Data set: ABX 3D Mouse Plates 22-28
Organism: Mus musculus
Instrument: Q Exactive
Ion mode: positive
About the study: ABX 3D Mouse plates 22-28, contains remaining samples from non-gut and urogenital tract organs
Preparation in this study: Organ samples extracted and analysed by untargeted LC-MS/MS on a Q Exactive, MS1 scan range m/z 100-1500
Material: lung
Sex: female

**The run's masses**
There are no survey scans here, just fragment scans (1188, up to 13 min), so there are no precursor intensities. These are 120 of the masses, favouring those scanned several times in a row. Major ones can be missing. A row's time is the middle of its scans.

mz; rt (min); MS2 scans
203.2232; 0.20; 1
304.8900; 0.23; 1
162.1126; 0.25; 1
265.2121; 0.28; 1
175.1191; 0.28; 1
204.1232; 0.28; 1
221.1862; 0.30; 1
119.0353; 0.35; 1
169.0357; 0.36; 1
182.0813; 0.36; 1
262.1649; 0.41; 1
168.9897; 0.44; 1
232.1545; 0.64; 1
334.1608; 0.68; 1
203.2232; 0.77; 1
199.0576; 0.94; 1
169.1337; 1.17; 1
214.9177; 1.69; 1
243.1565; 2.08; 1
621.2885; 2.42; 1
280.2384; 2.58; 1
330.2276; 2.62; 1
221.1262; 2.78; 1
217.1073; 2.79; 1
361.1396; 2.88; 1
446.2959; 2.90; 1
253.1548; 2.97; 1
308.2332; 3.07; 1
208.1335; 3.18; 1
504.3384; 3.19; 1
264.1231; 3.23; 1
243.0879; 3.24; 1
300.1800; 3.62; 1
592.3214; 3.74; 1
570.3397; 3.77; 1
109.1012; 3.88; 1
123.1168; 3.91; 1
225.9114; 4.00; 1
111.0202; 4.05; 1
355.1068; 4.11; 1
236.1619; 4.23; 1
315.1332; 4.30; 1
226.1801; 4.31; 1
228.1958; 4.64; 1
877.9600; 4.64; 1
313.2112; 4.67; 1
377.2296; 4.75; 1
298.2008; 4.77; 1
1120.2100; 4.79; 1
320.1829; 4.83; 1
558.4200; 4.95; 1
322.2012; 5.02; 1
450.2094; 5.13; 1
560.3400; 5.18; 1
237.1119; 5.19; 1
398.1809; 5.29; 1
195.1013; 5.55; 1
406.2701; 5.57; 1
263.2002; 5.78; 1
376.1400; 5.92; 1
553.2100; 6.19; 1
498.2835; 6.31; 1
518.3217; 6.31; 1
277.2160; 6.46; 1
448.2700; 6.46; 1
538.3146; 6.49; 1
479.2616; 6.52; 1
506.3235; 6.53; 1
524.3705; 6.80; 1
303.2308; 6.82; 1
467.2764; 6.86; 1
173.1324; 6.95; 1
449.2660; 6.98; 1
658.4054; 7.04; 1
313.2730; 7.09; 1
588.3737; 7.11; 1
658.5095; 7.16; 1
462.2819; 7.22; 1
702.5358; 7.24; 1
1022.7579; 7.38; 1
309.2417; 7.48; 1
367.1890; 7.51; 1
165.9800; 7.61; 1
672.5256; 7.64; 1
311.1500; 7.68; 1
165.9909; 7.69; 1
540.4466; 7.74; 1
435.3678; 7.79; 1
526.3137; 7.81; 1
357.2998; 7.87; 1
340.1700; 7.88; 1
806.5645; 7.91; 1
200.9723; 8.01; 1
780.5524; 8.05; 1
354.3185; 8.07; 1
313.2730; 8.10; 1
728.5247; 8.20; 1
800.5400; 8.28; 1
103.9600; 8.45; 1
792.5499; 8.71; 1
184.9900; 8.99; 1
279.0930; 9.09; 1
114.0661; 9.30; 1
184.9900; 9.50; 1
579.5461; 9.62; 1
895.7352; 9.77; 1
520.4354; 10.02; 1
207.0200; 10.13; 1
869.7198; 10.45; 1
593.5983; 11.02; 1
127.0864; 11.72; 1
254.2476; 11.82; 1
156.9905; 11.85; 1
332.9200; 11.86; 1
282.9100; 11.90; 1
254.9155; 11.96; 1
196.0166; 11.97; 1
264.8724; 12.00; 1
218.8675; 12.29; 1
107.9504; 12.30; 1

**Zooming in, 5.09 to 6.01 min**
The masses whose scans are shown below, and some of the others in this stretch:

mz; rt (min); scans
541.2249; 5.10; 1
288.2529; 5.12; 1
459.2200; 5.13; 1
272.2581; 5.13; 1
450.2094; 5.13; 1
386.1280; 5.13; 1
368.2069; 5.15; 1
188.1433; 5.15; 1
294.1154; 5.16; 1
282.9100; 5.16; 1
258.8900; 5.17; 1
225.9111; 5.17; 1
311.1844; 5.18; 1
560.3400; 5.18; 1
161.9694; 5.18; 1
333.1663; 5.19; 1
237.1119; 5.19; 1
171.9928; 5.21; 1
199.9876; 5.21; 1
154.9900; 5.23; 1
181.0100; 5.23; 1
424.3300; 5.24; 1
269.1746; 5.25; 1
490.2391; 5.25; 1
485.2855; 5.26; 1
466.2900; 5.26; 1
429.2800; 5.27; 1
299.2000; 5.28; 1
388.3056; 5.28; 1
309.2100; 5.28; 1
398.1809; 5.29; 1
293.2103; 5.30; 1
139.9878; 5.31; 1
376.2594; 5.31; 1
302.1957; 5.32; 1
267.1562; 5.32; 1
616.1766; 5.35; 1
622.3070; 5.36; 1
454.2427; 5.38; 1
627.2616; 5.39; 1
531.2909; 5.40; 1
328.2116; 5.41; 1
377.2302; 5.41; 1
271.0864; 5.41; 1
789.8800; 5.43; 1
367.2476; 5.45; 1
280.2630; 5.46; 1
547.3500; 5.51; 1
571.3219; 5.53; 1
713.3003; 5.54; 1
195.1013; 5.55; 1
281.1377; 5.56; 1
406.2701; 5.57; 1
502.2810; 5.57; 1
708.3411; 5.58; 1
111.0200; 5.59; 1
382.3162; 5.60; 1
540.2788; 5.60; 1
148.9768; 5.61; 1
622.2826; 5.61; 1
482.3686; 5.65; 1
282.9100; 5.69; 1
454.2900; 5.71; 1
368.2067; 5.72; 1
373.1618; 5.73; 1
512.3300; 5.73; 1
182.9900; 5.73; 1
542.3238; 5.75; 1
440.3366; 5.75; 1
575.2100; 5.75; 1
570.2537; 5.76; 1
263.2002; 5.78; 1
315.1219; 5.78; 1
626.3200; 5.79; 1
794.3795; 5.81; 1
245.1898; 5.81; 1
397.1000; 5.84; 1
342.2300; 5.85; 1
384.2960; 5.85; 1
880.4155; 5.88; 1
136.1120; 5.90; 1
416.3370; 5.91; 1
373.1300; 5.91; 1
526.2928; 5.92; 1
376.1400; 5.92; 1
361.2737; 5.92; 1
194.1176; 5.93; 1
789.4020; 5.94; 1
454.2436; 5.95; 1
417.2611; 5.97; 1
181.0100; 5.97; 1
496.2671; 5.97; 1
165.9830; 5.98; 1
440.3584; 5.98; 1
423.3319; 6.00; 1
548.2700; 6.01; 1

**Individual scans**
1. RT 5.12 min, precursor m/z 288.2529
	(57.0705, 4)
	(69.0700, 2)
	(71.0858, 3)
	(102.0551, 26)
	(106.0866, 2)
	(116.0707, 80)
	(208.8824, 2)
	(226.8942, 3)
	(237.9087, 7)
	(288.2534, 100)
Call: Likely 2-(dodecylamino)-3-hydroxybutanoic acid, CCCCCCCCCCCCNC(C(=O)O)C(C)O or a close isomer (C16H33NO3, [M+H]+).
Candidates for C16H33NO3 [M+H]+, with the chance of each: 2-(dodecylamino)-3-hydroxybutanoic acid, CCCCCCCCCCCCNC(C(=O)O)C(C)O 0.34; 3-[2-hydroxydodecyl(methyl)amino]propanoic acid, CCCCCCCCCCC(O)CN(C)CCC(=O)O 0.06; other 0.60
Peak assignments: 57.0705 C4H9+; 102.0551 C4H8NO2+; 116.0707 C5H10NO2+; 288.2534 precursor

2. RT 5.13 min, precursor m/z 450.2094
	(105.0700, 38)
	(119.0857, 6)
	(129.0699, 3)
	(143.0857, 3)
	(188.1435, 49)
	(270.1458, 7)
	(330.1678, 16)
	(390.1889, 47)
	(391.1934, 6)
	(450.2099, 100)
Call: Mass differences fit C2H4O2 to 390.1889, C6H12O6 to 270.1458. Low-mass fragments fit 143.0857 C11H11+, 129.0699 C10H9+, 119.0857 C9H11+, 105.0700 C8H9+.

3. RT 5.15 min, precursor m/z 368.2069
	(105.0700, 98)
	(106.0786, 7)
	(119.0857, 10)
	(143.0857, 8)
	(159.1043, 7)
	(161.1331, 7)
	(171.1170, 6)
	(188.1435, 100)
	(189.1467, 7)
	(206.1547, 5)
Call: Tentative composition C19H30NO6+.
Peak assignments: 105.0700 C8H9+; 119.0857 C9H11+; 143.0857 C11H11+; 161.1331 C12H17+; 171.1170 C13H15+; 188.1435 C13H18N+; 206.1547 C13H20NO+

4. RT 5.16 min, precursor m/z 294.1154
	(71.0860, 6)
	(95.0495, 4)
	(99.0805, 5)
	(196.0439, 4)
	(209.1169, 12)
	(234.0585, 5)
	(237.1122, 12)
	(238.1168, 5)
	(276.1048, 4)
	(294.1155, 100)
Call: Mass differences fit H2O to 276.1048. Low-mass fragments fit 99.0805 C6H11O+, 95.0495 C6H7O+, 71.0860 C5H11+.

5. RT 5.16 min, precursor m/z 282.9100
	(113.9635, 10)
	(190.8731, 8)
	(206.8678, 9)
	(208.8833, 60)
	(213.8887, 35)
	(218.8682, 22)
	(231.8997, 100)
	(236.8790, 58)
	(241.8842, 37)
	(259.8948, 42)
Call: Reads as inorganic or metal-containing ion.

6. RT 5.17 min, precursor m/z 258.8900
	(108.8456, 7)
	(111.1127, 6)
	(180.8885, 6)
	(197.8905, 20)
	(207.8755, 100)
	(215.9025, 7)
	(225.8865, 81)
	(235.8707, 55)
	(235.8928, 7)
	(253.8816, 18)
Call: Reads as inorganic or metal-containing ion.

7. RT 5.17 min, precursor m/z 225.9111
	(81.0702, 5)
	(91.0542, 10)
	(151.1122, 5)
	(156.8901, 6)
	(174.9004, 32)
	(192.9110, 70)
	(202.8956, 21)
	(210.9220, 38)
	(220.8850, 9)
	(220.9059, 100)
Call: Reads as inorganic or metal-containing ion.

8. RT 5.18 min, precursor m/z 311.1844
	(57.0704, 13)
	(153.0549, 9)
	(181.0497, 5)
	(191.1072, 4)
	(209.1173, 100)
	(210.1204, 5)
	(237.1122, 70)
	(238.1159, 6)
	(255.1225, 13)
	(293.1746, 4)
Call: Likely formula C17H26O5 ([M+H]+, ion C17H27O5+).
Peak assignments: 57.0704 C4H9+; 153.0549 C8H9O3+; 181.0497 C9H9O4+; 191.1072 C12H15O2+; 209.1173 C12H17O3+; 237.1122 C13H17O4+ loss of C4H10O; 255.1225 C13H19O5+ loss of C4H8; 293.1746 C17H25O4+ loss of H2O

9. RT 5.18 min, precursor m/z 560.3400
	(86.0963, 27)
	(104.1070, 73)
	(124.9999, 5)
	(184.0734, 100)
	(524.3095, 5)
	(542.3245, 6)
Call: Candidate ion formulas, none certain: C26H51NNaO10+, score 0.21. Low-mass fragments fit 104.1070 C5H14NO+, 86.0963 C5H12N+. Commonly read as 104.1070 (choline), though other structures fit.

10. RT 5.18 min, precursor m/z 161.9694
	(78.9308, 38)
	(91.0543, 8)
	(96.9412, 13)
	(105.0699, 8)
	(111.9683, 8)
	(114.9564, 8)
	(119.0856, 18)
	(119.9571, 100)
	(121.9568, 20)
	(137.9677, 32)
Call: Reads as inorganic or metal-containing ion.

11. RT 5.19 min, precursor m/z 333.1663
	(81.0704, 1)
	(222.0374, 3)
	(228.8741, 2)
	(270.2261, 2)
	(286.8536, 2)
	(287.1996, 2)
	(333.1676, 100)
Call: Elutes with scan 8, and together they fit one molecule, C17H26O5, as [M+H]+ there and [M+Na]+ here. So this ion is probably C17H26NaO5+.

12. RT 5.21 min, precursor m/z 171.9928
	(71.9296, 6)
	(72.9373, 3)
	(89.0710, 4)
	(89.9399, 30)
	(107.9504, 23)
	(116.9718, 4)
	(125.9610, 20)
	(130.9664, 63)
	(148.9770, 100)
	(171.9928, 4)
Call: Reads as inorganic or metal-containing ion.

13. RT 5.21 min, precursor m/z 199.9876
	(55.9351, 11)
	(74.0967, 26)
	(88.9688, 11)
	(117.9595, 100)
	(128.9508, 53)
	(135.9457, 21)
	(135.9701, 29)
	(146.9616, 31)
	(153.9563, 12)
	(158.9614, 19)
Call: Reads as inorganic or metal-containing ion.

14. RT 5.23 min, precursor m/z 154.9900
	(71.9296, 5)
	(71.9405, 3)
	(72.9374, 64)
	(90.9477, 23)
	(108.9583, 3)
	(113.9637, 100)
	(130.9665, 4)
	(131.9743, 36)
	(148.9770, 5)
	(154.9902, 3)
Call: Reads as inorganic or metal-containing ion.

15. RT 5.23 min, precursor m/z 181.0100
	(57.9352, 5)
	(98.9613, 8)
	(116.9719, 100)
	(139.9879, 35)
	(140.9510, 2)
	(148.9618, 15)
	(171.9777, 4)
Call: Reads as inorganic or metal-containing ion.

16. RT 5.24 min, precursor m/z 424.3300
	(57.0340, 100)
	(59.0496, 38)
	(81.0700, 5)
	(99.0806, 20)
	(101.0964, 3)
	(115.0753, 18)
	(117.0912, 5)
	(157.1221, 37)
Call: Low-mass fragments fit 157.1221 C9H17O2+, 117.0912 C6H13O2+, 115.0753 C6H11O2+, 99.0806 C6H11O+, 59.0496 C3H7O+, 57.0340 C3H5O+.

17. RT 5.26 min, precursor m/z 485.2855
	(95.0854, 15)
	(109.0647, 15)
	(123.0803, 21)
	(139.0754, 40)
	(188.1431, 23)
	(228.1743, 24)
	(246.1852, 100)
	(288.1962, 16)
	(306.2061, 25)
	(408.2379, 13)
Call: Likely formula C24H37NO8 ([M+NH4]+, ion C24H41N2O8+).
Peak assignments: 95.0854 C7H11+; 109.0647 C7H9O+; 123.0803 C8H11O+; 139.0754 C8H11O2+; 188.1431 C13H18N+; 228.1743 C16H22N+; 246.1852 C16H24NO+; 288.1962 C18H26NO2+; 306.2061 C18H28NO3+; 408.2379 C22H34NO6+ loss of C2H7NO2

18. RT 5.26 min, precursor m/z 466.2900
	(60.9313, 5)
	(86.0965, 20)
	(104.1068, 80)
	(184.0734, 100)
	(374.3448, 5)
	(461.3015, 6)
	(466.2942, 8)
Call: Likely formula C22H44NO7P ([M+H]+, ion C22H45NO7P+). Likely class: Glycerophospholipids.
Peak assignments: 86.0965 C5H12N+; 104.1068 C5H14NO+; 184.0734 C5H15NO4P+; 466.2942 precursor

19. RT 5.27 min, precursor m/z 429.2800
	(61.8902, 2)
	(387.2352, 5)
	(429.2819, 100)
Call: Tentative composition C21H42NaO7+. This ion alone may not settle the call.
Peak assignments: 387.2352 C18H36NaO7+ loss of C3H6; 429.2819 precursor

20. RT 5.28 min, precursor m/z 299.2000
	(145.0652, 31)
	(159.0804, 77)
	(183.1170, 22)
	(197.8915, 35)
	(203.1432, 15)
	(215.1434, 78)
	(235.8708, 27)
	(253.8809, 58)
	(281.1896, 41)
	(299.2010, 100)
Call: [M+H-H2O]+ of C20H28O3; best candidate, uncertain: 15-deoxy-PGJ2, CCCCCC=CC=C1C(=O)C=CC1CC=CCCCC(=O)O.
Candidates for C20H28O3 [M+H-H2O]+, with the chance of each: 15-deoxy-PGJ2, CCCCCC=CC=C1C(=O)C=CC1CC=CCCCC(=O)O 0.54; 15-deoxy-Delta(12,14)-prostaglandin A2, CCCCCC=CC=C1C=CC(=O)C1CC=CCCCC(=O)O 0.28; other 0.18
Peak assignments: 145.0652 C10H9O+; 159.0804 C11H11O+; 183.1170 C14H15+; 203.1432 C14H19O+ loss of C6H8O; 215.1434 C15H19O+ loss of C5H8O; 281.1896 C20H25O+ loss of H2O; 299.2010 precursor

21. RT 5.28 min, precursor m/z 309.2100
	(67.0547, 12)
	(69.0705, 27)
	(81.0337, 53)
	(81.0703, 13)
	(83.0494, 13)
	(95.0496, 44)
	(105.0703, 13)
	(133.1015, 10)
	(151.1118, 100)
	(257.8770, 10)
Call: Low-mass fragments fit 133.1015 C10H13+, 105.0703 C8H9+, 95.0496 C6H7O+, 83.0494 C5H7O+, 81.0703 C6H9+, 81.0337 C5H5O+, 69.0705 C5H9+, 67.0547 C5H7+.

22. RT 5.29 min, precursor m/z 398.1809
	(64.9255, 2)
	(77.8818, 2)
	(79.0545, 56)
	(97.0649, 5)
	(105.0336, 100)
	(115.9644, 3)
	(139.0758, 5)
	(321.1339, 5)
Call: Tentative composition C19H28NO8+. Likely class: Benzene and substituted derivatives.
Peak assignments: 79.0545 C6H7+; 97.0649 C6H9O+; 105.0336 C7H5O+; 139.0758 C8H11O2+; 321.1339 C17H21O6+ loss of C2H7NO2

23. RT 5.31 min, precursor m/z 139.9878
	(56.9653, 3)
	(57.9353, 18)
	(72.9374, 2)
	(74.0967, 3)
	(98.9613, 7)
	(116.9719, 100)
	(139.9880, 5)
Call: Reads as inorganic or metal-containing ion. This scan alone may not settle the call.

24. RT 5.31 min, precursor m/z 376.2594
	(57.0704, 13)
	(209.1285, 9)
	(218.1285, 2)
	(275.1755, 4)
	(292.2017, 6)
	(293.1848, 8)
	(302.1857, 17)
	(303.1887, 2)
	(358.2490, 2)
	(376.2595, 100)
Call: Likely CC(C)(C)C(=O)Nc1cc(NC(=O)C(C)(C)C)cc(NC(=O)C(C)(C)C)c1 (C21H33N3O3, [M+H]+).
Candidates for C21H33N3O3 [M+H]+, with the chance of each: CC(C)(C)C(=O)Nc1cc(NC(=O)C(C)(C)C)cc(NC(=O)C(C)(C)C)c1 0.75; other 0.25
Peak assignments: 57.0704 C4H9+ (*C(C)(C)C); 209.1285 C11H17N2O2+; 218.1285 C12H16N3O+; 275.1755 C16H23N2O2+ (*c1cc(NC(=O)C(C)(C)C)cc(NC(=O)C(C)(C)C)c1); 292.2017 C16H26N3O2+ (*Nc1cc(NC(=O)C(C)(C)C)cc(NC(=O)C(C)(C)C)c1); 293.1848 C16H25N2O3+ loss of C5H9N; 302.1857 C17H24N3O2+ loss of C4H10O; 358.2490 C21H32N3O2+ loss of H2O; 376.2595 precursor

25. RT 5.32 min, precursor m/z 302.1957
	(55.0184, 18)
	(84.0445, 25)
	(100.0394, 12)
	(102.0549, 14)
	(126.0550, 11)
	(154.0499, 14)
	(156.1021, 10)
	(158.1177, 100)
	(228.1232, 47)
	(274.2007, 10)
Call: Likely formula C15H27NO5 ([M+H]+, ion C15H28NO5+).
Peak assignments: 55.0184 C3H3O+; 84.0445 C4H6NO+; 100.0394 C4H6NO2+; 102.0549 C4H8NO2+; 126.0550 C6H8NO2+; 154.0499 C7H8NO3+; 156.1021 C8H14NO2+; 158.1177 C8H16NO2+; 228.1232 C11H18NO4+ loss of C4H10O; 274.2007 C14H28NO4+ loss of CO

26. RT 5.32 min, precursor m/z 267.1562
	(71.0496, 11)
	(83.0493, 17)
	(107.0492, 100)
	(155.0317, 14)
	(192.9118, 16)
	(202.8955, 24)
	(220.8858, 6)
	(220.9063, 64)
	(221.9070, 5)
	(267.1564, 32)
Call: Low-mass fragments fit 83.0493 C5H7O+, 71.0496 C4H7O+.

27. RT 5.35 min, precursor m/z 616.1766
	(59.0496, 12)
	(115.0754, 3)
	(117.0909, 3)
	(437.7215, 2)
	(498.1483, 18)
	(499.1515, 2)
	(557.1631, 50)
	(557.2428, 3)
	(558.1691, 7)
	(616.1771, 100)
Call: Low-mass fragments fit 117.0909 C6H13O2+, 115.0754 C6H11O2+, 59.0496 C3H7O+.

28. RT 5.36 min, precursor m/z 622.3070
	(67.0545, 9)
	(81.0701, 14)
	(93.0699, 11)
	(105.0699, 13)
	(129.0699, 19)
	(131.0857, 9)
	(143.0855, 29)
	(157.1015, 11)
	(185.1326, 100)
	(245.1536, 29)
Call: Tentative composition C28H48NO14+.
Candidates for C28H44O14 [M+NH4]+, with the chance of each: C=C(C(=O)OC)C1CCC2(C)C(OC3OC(CO)C(O)C(O)C3O)CCC(=C)C2C1OC1OC(CO)C(O)C(O)C1O (in silico) 0.07; C=C(C(=O)OC)C1CCC2(C)C(OC3OC(CO)C(OC4OC(CO)C(O)C(O)C4O)C(O)C3O)CCC(=C)C2C1O (in silico) 0.03; other 0.90
Peak assignments: 67.0545 C5H7+; 81.0701 C6H9+; 93.0699 C7H9+; 105.0699 C8H9+; 129.0699 C10H9+; 131.0857 C10H11+; 143.0855 C11H11+; 157.1015 C12H13+; 185.1326 C14H17+; 245.1536 C16H21O2+

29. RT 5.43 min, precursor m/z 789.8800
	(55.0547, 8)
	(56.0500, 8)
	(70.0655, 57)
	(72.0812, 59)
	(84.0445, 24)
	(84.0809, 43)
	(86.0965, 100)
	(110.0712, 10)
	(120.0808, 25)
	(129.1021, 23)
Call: Low-mass fragments fit 120.0808 C8H10N+, 110.0712 C5H8N3+, 86.0965 C5H12N+, 84.0809 C5H10N+, 84.0445 C4H6NO+, 72.0812 C4H10N+, 70.0655 C4H8N+, 56.0500 C3H6N+, 55.0547 C4H7+. Commonly read as 120.0808 (phenylalanine immonium), 84.0809 (lysine or pipecolate immonium), 84.0445 (glutamate or glutamine fragment), though other structures fit.

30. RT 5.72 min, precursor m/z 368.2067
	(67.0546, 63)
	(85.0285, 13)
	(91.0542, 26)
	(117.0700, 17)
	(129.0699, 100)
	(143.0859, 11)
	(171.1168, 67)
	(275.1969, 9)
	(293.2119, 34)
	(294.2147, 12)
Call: Likely formula C19H26O6 ([M+NH4]+, ion C19H30NO6+).
Peak assignments: 67.0546 C5H7+; 85.0285 C4H5O2+; 91.0542 C7H7+; 117.0700 C9H9+; 129.0699 C10H9+; 143.0859 C11H11+; 171.1168 C13H15+; 293.2119 C18H29O3+ loss of CHNO3

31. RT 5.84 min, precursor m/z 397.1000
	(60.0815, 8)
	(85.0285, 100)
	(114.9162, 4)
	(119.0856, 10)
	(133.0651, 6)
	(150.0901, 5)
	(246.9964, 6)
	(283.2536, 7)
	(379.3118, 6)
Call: Candidate ion formulas, none certain: C16H21N4O4S2+, score 0.46; C18H18N2NaO7+, score 0.12. Low-mass fragments fit 119.0856 C9H11+, 85.0285 C4H5O2+, 60.0815 C3H10N+. Commonly read as 85.0285 (the acylcarnitine marker), though other structures fit.

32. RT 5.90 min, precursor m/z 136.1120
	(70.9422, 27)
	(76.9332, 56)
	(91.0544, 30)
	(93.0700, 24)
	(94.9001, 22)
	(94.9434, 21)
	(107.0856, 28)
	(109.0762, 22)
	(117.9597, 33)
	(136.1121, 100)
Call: The ion is C9H14N+.

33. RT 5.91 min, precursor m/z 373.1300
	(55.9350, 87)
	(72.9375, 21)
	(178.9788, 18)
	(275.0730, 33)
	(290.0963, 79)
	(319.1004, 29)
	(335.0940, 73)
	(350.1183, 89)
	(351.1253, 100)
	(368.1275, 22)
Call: Likely iron adduct ion: FeC17H28NO3Na+.

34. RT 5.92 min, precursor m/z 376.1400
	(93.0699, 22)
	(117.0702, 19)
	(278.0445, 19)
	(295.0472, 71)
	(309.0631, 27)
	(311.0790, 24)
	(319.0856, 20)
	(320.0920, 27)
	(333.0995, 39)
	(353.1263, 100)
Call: Low-mass fragments fit 117.0702 C9H9+, 93.0699 C7H9+.

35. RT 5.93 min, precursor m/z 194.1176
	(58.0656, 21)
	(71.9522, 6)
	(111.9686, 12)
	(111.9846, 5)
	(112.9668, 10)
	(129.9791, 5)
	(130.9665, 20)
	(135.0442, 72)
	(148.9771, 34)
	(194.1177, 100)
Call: [M]+ of C11H16NO2; best candidate, uncertain: (4-carboxyphenyl)methyl-trimethylazanium, C[N+](C)(C)Cc1ccc(C(=O)O)cc1.
Candidates for C11H16NO2 [M]+, with the chance of each: (4-carboxyphenyl)methyl-trimethylazanium, C[N+](C)(C)Cc1ccc(C(=O)O)cc1 0.52; other 0.48
Peak assignments: 58.0656 C3H8N+; 135.0442 C8H7O2+ loss of C3H9N; 194.1177 precursor

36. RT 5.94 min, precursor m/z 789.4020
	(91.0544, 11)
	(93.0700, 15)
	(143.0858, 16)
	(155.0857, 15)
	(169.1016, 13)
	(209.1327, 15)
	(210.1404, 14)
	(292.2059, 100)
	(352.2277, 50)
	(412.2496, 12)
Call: Low-mass fragments fit 169.1016 C13H13+, 155.0857 C12H11+, 143.0858 C11H11+, 93.0700 C7H9+, 91.0544 C7H7+.

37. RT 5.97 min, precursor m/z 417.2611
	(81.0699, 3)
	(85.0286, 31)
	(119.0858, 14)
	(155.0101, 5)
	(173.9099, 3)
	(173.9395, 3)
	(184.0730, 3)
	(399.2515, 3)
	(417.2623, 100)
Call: Tentative composition C23H38NaO5+. This scan alone may not settle the call.
Peak assignments: 81.0699 C6H9+; 85.0286 C4H5O2+; 119.0858 C9H11+; 399.2515 C23H36NaO4+ loss of H2O; 417.2623 precursor

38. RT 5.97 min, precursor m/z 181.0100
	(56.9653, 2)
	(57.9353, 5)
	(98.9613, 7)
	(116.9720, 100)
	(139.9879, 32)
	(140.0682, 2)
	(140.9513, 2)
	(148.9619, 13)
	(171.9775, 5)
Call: Reads as inorganic or metal-containing ion.

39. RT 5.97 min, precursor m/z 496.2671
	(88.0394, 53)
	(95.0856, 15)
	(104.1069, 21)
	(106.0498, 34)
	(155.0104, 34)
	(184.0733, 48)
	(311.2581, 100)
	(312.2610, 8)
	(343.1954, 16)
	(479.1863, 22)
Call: Tentatively the lipid LPS 16:1 (C22H42NO9P, [M+H]+).
Peak assignments: 88.0394 C3H6NO2+; 95.0856 C7H11+; 104.1069 C5H14NO+; 106.0498 C3H8NO3+; 155.0104 C3H8O5P+; 184.0733 C5H15NO4P+; 311.2581 C19H35O3+

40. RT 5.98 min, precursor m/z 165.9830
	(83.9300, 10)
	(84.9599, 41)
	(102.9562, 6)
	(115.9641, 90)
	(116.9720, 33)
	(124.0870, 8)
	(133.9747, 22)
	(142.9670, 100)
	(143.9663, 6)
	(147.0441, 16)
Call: Reads as inorganic or metal-containing ion.

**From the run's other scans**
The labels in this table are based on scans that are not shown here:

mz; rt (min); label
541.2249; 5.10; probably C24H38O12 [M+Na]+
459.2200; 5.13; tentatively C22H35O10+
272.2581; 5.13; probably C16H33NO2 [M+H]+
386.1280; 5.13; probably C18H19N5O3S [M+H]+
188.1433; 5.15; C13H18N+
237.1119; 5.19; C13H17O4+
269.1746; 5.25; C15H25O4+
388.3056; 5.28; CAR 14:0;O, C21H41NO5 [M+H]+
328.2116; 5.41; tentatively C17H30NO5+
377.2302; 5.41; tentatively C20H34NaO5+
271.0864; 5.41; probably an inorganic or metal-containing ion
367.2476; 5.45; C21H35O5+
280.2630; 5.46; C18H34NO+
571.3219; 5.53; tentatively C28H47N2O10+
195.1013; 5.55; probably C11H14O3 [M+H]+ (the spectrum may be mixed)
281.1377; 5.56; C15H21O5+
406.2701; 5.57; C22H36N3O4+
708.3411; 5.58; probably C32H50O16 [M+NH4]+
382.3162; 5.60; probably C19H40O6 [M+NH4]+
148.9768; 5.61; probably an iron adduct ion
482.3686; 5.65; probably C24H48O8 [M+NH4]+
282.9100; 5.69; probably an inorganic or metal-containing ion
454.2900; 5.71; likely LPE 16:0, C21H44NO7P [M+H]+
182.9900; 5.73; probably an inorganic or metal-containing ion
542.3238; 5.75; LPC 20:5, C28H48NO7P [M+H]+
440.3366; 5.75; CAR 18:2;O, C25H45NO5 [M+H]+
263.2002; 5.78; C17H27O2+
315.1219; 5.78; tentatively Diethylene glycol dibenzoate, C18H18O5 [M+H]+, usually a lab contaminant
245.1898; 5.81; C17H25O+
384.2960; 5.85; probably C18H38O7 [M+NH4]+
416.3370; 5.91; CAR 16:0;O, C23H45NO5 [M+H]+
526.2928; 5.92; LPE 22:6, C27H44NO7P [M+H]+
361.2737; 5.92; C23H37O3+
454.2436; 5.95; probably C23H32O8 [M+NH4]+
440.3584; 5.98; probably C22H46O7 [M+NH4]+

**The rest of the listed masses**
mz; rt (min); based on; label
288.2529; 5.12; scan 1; likely 2-(dodecylamino)-3-hydroxybutanoic acid or an isomer, C16H33NO3 [M+H]+
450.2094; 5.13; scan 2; not assigned
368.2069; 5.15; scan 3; tentatively C19H30NO6+
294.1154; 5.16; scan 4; not assigned
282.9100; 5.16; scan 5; probably an inorganic or metal-containing ion
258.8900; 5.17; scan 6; probably an inorganic or metal-containing ion
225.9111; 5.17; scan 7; probably an inorganic or metal-containing ion
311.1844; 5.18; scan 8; probably C17H26O5 [M+H]+
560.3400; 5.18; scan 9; not assigned
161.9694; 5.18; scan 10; probably an inorganic or metal-containing ion
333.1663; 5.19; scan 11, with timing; probably [M+Na]+ of the molecule that gives 311.1844 (C17H26O5)
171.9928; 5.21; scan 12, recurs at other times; probably an inorganic or metal-containing ion (perhaps background, or a peak's tail)
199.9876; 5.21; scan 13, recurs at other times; probably an inorganic or metal-containing ion (perhaps background, or a peak's tail)
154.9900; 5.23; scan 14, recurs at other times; probably an inorganic or metal-containing ion (perhaps background, or a peak's tail)
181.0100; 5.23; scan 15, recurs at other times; probably an inorganic or metal-containing ion (perhaps background, or a peak's tail)
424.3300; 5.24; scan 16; not assigned
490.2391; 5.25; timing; probably [M+Na]+ of the molecule that gives 485.2855 (C24H37NO8)
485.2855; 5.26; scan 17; probably C24H37NO8 [M+NH4]+
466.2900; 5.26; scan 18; probably C22H44NO7P [M+H]+
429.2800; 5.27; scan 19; tentatively C21H42NaO7+
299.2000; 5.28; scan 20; tentatively 15-deoxy-PGJ2, C20H28O3 [M+H-H2O]+
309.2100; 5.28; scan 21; not assigned
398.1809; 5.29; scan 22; tentatively C19H28NO8+
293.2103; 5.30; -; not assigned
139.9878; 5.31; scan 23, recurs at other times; probably an inorganic or metal-containing ion (perhaps background, or a peak's tail)
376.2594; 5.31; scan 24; likely CC(C)(C)C(=O)Nc1cc(NC(=O)C(C)(C)C)cc(NC(=O)C(C)(C)C)c1, C21H33N3O3 [M+H]+, usually a lab contaminant
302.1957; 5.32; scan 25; probably C15H27NO5 [M+H]+
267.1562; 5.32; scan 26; not assigned
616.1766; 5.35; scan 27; not assigned
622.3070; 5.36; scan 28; tentatively C28H48NO14+
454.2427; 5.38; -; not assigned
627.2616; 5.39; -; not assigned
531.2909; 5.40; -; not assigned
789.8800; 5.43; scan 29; not assigned
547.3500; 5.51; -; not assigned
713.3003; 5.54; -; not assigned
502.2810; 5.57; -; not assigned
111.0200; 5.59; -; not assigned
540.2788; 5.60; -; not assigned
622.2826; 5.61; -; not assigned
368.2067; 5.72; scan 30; probably C19H26O6 [M+NH4]+
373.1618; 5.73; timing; probably [M+Na]+ of the molecule that gives 368.2067 (C19H26O6)
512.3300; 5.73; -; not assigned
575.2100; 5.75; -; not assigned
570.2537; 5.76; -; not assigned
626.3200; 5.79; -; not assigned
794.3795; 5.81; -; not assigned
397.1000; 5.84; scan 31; not assigned
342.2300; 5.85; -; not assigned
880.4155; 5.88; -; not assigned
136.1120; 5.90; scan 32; probably C9H14N+
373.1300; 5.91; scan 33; probably an iron adduct ion
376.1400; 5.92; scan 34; not assigned
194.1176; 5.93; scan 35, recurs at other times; tentatively (4-carboxyphenyl)methyl-trimethylazanium, C11H16NO2 [M]+, usually a lab contaminant (perhaps background, or a peak's tail)
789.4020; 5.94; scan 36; not assigned
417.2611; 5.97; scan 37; tentatively C23H38NaO5+
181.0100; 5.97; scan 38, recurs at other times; probably an inorganic or metal-containing ion (perhaps background, or a peak's tail)
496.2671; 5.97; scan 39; tentatively LPS 16:1, C22H42NO9P [M+H]+
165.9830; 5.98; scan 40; probably an inorganic or metal-containing ion
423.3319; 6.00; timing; probably [M+H]+ of the molecule that gives 440.3584 (C22H46O7)
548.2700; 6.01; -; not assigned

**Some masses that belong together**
- At 5.18 min, 2 masses probably come from one molecule, C17H26O5: 311.1844 [M+H]+ and 333.1663 [M+Na]+.
- At 5.26 min, 2 masses probably come from one molecule, C24H37NO8: 485.2855 [M+NH4]+ and 490.2391 [M+Na]+.
- At 5.72 min, 2 masses probably come from one molecule, C19H26O6: 368.2067 [M+NH4]+ and 373.1618 [M+Na]+.
- At 5.98 min, 2 masses probably come from one molecule, C22H46O7: 440.3584 [M+NH4]+ and 423.3319 [M+H]+.